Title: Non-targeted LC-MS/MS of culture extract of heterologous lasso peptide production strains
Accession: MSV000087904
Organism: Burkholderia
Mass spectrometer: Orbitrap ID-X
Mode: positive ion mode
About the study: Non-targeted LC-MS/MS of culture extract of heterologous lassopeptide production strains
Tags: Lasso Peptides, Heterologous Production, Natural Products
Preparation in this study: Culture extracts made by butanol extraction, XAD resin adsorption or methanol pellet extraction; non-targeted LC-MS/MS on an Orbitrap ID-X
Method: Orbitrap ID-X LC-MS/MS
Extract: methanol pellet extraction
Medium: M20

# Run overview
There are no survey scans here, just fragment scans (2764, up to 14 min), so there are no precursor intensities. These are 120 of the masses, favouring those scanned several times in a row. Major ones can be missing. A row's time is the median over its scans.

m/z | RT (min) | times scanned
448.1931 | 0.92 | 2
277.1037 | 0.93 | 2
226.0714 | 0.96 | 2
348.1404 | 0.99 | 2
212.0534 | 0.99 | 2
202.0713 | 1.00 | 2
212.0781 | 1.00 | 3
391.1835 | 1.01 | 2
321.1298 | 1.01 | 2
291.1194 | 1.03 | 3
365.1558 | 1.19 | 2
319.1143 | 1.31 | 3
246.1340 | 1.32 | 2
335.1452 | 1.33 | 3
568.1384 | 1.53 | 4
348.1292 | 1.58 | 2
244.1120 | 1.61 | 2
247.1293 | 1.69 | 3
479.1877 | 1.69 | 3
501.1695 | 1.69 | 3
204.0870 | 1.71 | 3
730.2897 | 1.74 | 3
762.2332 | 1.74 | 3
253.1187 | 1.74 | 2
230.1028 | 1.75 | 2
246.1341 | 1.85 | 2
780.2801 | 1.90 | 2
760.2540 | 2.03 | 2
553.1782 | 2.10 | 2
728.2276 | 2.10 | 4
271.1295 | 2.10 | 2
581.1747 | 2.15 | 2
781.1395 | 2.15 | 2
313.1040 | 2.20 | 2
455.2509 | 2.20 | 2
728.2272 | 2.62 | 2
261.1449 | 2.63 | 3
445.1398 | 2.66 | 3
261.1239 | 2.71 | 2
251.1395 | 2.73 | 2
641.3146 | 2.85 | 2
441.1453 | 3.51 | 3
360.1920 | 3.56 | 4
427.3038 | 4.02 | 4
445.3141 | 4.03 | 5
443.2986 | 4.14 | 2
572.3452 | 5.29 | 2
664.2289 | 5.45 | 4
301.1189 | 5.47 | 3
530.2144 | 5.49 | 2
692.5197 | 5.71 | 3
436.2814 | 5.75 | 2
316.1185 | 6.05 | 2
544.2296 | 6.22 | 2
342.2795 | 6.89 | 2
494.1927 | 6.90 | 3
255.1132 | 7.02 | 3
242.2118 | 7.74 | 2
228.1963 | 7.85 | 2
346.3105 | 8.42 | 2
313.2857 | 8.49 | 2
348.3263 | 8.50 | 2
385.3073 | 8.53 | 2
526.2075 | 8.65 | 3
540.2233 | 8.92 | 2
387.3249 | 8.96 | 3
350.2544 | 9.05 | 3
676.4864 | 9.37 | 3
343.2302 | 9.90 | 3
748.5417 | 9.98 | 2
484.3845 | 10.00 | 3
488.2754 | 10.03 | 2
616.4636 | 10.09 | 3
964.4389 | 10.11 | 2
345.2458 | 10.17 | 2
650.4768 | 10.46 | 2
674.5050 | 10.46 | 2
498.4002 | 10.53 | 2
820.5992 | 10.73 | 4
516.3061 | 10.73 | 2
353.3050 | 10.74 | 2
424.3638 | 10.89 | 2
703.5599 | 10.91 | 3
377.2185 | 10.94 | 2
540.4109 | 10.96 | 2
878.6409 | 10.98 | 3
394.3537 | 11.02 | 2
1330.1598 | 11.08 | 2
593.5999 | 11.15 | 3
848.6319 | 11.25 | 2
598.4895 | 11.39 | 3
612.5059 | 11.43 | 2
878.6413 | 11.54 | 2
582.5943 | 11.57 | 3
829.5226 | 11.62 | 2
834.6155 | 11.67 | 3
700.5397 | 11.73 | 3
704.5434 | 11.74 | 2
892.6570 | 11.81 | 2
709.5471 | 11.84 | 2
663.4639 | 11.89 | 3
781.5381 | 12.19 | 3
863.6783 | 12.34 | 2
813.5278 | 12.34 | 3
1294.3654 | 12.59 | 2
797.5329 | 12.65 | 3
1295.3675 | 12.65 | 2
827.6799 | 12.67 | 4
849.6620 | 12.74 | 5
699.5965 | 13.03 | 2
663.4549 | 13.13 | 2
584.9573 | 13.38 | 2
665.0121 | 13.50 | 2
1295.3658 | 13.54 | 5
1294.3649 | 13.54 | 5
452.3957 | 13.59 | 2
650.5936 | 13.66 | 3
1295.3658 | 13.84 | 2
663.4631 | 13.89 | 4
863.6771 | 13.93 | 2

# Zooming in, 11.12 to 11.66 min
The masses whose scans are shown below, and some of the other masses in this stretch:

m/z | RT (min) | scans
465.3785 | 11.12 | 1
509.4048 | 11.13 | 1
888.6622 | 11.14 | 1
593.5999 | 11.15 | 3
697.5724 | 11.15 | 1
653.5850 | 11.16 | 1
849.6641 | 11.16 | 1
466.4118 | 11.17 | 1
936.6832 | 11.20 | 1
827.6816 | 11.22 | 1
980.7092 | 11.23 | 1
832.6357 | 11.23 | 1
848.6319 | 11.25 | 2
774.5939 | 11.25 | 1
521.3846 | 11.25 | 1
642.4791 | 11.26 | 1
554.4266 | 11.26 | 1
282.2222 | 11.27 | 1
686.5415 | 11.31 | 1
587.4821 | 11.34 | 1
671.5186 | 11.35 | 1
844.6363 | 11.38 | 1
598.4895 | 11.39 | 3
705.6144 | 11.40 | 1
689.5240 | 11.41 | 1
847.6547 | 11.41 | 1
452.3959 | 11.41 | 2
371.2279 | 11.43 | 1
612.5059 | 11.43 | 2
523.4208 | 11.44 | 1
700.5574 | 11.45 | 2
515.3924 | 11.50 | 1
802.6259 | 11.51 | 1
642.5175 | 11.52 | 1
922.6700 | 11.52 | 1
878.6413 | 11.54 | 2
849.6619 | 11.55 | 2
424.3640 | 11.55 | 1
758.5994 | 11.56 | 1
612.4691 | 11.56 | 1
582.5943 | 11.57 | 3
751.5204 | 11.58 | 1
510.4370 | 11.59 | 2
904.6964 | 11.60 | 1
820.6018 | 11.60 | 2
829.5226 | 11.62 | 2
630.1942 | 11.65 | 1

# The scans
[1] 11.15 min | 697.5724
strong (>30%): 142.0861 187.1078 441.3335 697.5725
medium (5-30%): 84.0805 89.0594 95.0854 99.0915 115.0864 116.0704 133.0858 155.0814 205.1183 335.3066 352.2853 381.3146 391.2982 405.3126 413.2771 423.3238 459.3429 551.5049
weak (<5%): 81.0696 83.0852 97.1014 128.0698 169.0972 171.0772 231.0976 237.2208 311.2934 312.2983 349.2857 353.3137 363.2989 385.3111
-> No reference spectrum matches. No confident formula. Small ions: 155.0814 C7H11N2O2+, 142.0861 C7H12NO2+, 116.0704 C5H10NO2+, 115.0864 C5H11N2O+, 89.0594 C4H9O2+.

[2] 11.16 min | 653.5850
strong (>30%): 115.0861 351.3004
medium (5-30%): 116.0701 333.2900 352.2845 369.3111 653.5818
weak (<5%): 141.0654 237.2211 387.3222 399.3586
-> Peaks explained: 369.3111 C21H41N2O3+, 352.2845 C21H38NO3+, 351.3004 C21H39N2O2+, 115.0861 C5H11N2O+. Ion C39H77N2O5+, likely [M+H]+ of C39H76N2O5; structure open. Estimated probability 0.90. Class: Carboxylic acids and derivatives.

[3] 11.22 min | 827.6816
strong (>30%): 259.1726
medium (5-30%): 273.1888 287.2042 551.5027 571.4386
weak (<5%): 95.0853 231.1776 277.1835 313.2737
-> Tentative composition C49H95O7S+. Estimated probability 0.73. Class: Glycerolipids. Another ion of the same compound would help confirm this.

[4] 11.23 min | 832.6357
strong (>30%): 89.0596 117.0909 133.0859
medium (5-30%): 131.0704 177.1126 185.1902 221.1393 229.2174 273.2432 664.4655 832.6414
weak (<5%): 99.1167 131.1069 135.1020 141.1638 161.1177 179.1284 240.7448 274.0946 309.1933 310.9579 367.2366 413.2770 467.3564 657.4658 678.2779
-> Tentative composition C42H90NO14+. Estimated probability 0.58. Class: Organooxygen compounds.
Structure candidates for C42H86O14 [M+NH4]+, most likely first: CCCCCCCCCCCCCCCCOCCOCCOCCOCCOCCOCCOCCOCCOCCOCCOCCOCCOCCO (19%) | not listed (81%)

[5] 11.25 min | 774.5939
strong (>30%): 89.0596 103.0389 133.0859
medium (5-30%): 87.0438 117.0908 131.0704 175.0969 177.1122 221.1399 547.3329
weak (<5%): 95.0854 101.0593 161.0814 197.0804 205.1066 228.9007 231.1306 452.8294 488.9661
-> Ion C39H84NO13+, likely [M+NH4]+ of C39H80O13; structure open. Estimated probability 0.94. Class: Organooxygen compounds.
Structure candidates for C39H80O13 [M+NH4]+, most likely first: CCCCCCCCCCCCCCCOCCOCCOCCOCCOCCOCCOCCOCCOCCOCCOCCOCCO (49%) | not listed (51%)

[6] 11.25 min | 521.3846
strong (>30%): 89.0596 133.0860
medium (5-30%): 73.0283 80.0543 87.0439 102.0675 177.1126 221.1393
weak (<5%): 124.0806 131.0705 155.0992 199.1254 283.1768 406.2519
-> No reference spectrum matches. No confident formula. Small ions: 133.0860 C6H13O3+, 89.0596 C4H9O2+, 87.0439 C4H7O2+, 73.0283 C3H5O2+. Commonly read as 133.0860 (polyethylene glycol unit), 89.0596 (polyethylene glycol unit), though other structures fit.

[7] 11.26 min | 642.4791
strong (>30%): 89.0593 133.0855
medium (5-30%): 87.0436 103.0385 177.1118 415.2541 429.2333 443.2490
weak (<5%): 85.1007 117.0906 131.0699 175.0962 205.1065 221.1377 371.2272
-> Ion C32H68NO11+, likely [M+NH4]+ of C32H64O11; structure open. Estimated probability 0.99. Class: Carboxylic acids and derivatives.
Structure candidates for C32H64O11 [M+NH4]+, most likely first: CCCCCCCCCCCCCCOC(=O)COCCOCCOCCOCCOCCOCCOCCOCCO (in silico) (10%) | CCCCCCCCCCOCCOCCOCCOCCOCCOCCOCCOCCOCC(=O)OC(C)(C)C (4%) | not listed (86%)

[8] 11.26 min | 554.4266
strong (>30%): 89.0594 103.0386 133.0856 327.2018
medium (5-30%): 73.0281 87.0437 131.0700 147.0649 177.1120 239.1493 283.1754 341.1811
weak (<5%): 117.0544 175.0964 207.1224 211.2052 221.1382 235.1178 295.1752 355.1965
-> Assigned product ions: 133.0856 C6H13O3+, 103.0386 C4H7O3+, 89.0594 C4H9O2+. Ion C28H60NO9+, likely [M+NH4]+ of C28H56O9; structure open. Estimated probability 0.95. Class: Carboxylic acids and derivatives.

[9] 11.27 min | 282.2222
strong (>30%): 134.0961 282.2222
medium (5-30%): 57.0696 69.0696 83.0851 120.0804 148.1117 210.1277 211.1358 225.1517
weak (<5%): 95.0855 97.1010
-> Ion C20H28N+, likely [M+H]+ of C20H27N; structure open. Estimated probability 0.96. Class: Benzene and substituted derivatives.
Structure candidates for C20H27N [M+H]+, most likely first: N-phenyl-4-(2,4,4-trimethylpentan-2-yl)aniline, CC(C)(C)CC(C)(C)c1ccc(Nc2ccccc2)cc1 (10%) | DBDPA, CC(C)(C)c1ccc(Nc2ccc(C(C)(C)C)cc2)cc1 (10%) | not listed (80%)

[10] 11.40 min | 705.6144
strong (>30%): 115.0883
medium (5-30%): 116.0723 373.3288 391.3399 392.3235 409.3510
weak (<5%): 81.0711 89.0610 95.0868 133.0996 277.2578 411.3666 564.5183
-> Tentative composition C43H81N2O5+. Much of the strong signal is not assigned to this ion.

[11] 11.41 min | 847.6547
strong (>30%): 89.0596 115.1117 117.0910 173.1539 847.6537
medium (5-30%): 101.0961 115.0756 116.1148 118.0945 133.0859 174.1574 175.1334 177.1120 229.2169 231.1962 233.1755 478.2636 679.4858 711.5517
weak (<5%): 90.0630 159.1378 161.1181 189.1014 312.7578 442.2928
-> Ion C43H92NO14+, likely [M+NH4]+ of C43H88O14; structure open. Estimated probability 0.77. Class: Organooxygen compounds. The selected precursor is its M+1 isotope peak.

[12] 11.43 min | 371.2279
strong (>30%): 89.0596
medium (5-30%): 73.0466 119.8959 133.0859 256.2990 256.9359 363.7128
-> Peaks explained: 133.0859 C6H13O3+, 89.0596 C4H9O2+. The ion is C16H35O9+. Possibly formed in the source. Estimated probability 1.00.

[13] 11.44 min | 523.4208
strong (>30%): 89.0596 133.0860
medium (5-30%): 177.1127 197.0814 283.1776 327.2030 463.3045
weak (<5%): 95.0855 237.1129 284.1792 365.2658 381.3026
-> Assigned product ions: 197.0814 C10H13O4+, 95.0855 C7H11+. Ion C28H59O8+, likely [M+H]+ of C28H58O8; structure open. Estimated probability 0.93.
Structure candidates for C28H58O8 [M+H]+, most likely first: CCCCCCCCCCCCCCOCCOCCOCCOCCOCCOCCOCCO (40%) | CCCCCCCCCCCCC(C)OCCOCCOCCOCCOCCOCCOCCO (in silico) (4%) | not listed (56%)

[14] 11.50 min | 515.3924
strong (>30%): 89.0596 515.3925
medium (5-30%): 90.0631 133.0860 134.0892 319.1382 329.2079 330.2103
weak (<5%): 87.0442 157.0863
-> Ion C27H56NaO7+, likely [M+Na]+ of C27H56O7; structure open. Estimated probability 0.91. Class: Organooxygen compounds. Another ion of the same compound would help confirm this.

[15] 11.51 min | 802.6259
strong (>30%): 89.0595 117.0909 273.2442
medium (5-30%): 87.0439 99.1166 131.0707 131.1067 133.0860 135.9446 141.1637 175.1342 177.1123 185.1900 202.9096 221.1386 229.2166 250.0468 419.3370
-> Fragments: 133.0860 C6H13O3+, 117.0909 C6H13O2+, 89.0595 C4H9O2+. Tentative composition C41H88NO13+. Estimated probability 0.85.

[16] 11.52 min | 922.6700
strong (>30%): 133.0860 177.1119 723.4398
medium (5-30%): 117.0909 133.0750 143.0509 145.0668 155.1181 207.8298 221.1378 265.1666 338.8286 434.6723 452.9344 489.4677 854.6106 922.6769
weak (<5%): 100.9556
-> Assigned ions: 723.4398 C32H67O17+, 489.4677 C33H61O2+, 177.1119 C8H17O4+, 133.0860 C6H13O3+. Tentative composition C45H96NO17+. Estimated probability 0.61.
Structure candidates for C45H92O17 [M+NH4]+, most likely first: CCCCCCCCCCCCCOCCOCCOCCOCCOCCOCCOCCOCCOCCOCCOCCOCCOCCOCCOCCOCCO (31%) | not listed (69%)

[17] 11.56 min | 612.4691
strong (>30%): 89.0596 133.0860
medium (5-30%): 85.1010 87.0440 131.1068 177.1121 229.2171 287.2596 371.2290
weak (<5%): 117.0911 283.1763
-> Ion C31H66NO10+, likely [M+NH4]+ of C31H62O10; structure open. Estimated probability 0.80.

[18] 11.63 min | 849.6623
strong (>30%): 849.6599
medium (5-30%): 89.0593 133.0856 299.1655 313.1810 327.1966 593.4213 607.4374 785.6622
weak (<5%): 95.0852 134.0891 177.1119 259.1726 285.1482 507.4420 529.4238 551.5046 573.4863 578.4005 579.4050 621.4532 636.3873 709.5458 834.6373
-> Fragments: 785.6622 C48H90NaO6+, 607.4374 C34H64NaO5S+, 593.4213 C33H62NaO5S+. Ion C49H94NaO7S+, likely [M+Na]+ of C49H94O7S; structure open. Estimated probability 0.74. Class: Glycerolipids.
Structure candidates for C49H94O7S [M+Na]+, most likely first: CCCCCCCCCCCCCCCC(=O)OCC(COC(=O)CCCCCCCCCCCCS(C)=O)OC(=O)CCCCCCCCCCCCCCC (in silico) (16%) | not listed (84%)

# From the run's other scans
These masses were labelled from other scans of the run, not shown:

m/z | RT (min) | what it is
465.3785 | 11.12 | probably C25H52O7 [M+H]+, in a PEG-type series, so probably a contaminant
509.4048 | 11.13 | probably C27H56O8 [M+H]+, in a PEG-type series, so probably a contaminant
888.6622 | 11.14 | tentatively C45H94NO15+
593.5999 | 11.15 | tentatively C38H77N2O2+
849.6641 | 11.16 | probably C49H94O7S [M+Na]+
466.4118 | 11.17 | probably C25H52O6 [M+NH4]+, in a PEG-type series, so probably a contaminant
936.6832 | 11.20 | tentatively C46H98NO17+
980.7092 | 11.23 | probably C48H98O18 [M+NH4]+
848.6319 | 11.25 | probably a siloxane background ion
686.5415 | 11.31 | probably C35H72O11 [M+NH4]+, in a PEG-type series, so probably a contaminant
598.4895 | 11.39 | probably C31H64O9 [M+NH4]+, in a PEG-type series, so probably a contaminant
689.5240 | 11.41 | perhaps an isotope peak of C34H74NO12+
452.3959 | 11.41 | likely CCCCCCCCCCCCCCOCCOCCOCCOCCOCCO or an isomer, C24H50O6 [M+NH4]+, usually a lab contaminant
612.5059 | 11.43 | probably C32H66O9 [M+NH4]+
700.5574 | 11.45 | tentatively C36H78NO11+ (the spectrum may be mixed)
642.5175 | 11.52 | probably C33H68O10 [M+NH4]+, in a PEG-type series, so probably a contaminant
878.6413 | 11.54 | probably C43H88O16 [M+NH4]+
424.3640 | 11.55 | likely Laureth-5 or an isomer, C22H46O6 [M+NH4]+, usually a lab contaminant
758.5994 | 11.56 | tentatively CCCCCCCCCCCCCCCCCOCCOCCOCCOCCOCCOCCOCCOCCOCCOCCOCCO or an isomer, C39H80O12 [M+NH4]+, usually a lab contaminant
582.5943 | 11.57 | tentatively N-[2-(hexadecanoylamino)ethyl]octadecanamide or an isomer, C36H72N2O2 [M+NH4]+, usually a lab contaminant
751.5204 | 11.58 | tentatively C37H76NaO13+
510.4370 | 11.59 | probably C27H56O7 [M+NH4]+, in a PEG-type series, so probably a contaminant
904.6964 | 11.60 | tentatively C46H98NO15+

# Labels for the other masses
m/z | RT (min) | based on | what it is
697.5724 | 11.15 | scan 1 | unknown
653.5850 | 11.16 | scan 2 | probably C39H76N2O5 [M+H]+
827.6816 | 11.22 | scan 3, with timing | probably [M+H]+ of the molecule that gives 849.6641 (C49H94O7S)
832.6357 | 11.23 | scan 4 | tentatively C42H90NO14+
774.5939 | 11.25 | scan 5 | probably C39H80O13 [M+NH4]+, in a PEG-type series, so probably a contaminant
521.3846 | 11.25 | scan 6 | unknown
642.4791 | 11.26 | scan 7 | probably C32H64O11 [M+NH4]+
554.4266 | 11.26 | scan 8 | probably C28H56O9 [M+NH4]+
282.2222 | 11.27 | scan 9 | probably C20H27N [M+H]+
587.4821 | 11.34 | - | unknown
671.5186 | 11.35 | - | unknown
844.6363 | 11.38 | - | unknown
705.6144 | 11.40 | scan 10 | tentatively C43H81N2O5+ (the spectrum may be mixed)
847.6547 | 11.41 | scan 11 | perhaps an isotope peak of C43H92NO14+
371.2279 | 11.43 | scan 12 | C16H35O9+
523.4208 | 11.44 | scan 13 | probably C28H58O8 [M+H]+
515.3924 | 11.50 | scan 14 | probably C27H56O7 [M+Na]+
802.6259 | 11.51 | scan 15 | tentatively C41H88NO13+
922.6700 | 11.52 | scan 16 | tentatively C45H96NO17+
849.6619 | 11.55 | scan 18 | probably C49H94O7S [M+Na]+
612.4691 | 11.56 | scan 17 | probably C31H62O10 [M+NH4]+
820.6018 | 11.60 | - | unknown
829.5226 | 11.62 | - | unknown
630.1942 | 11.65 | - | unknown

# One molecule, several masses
- At 11.16 min, 2 masses probably come from one molecule, C49H94O7S: 849.6641 [M+Na]+ and 827.6816 [M+H]+.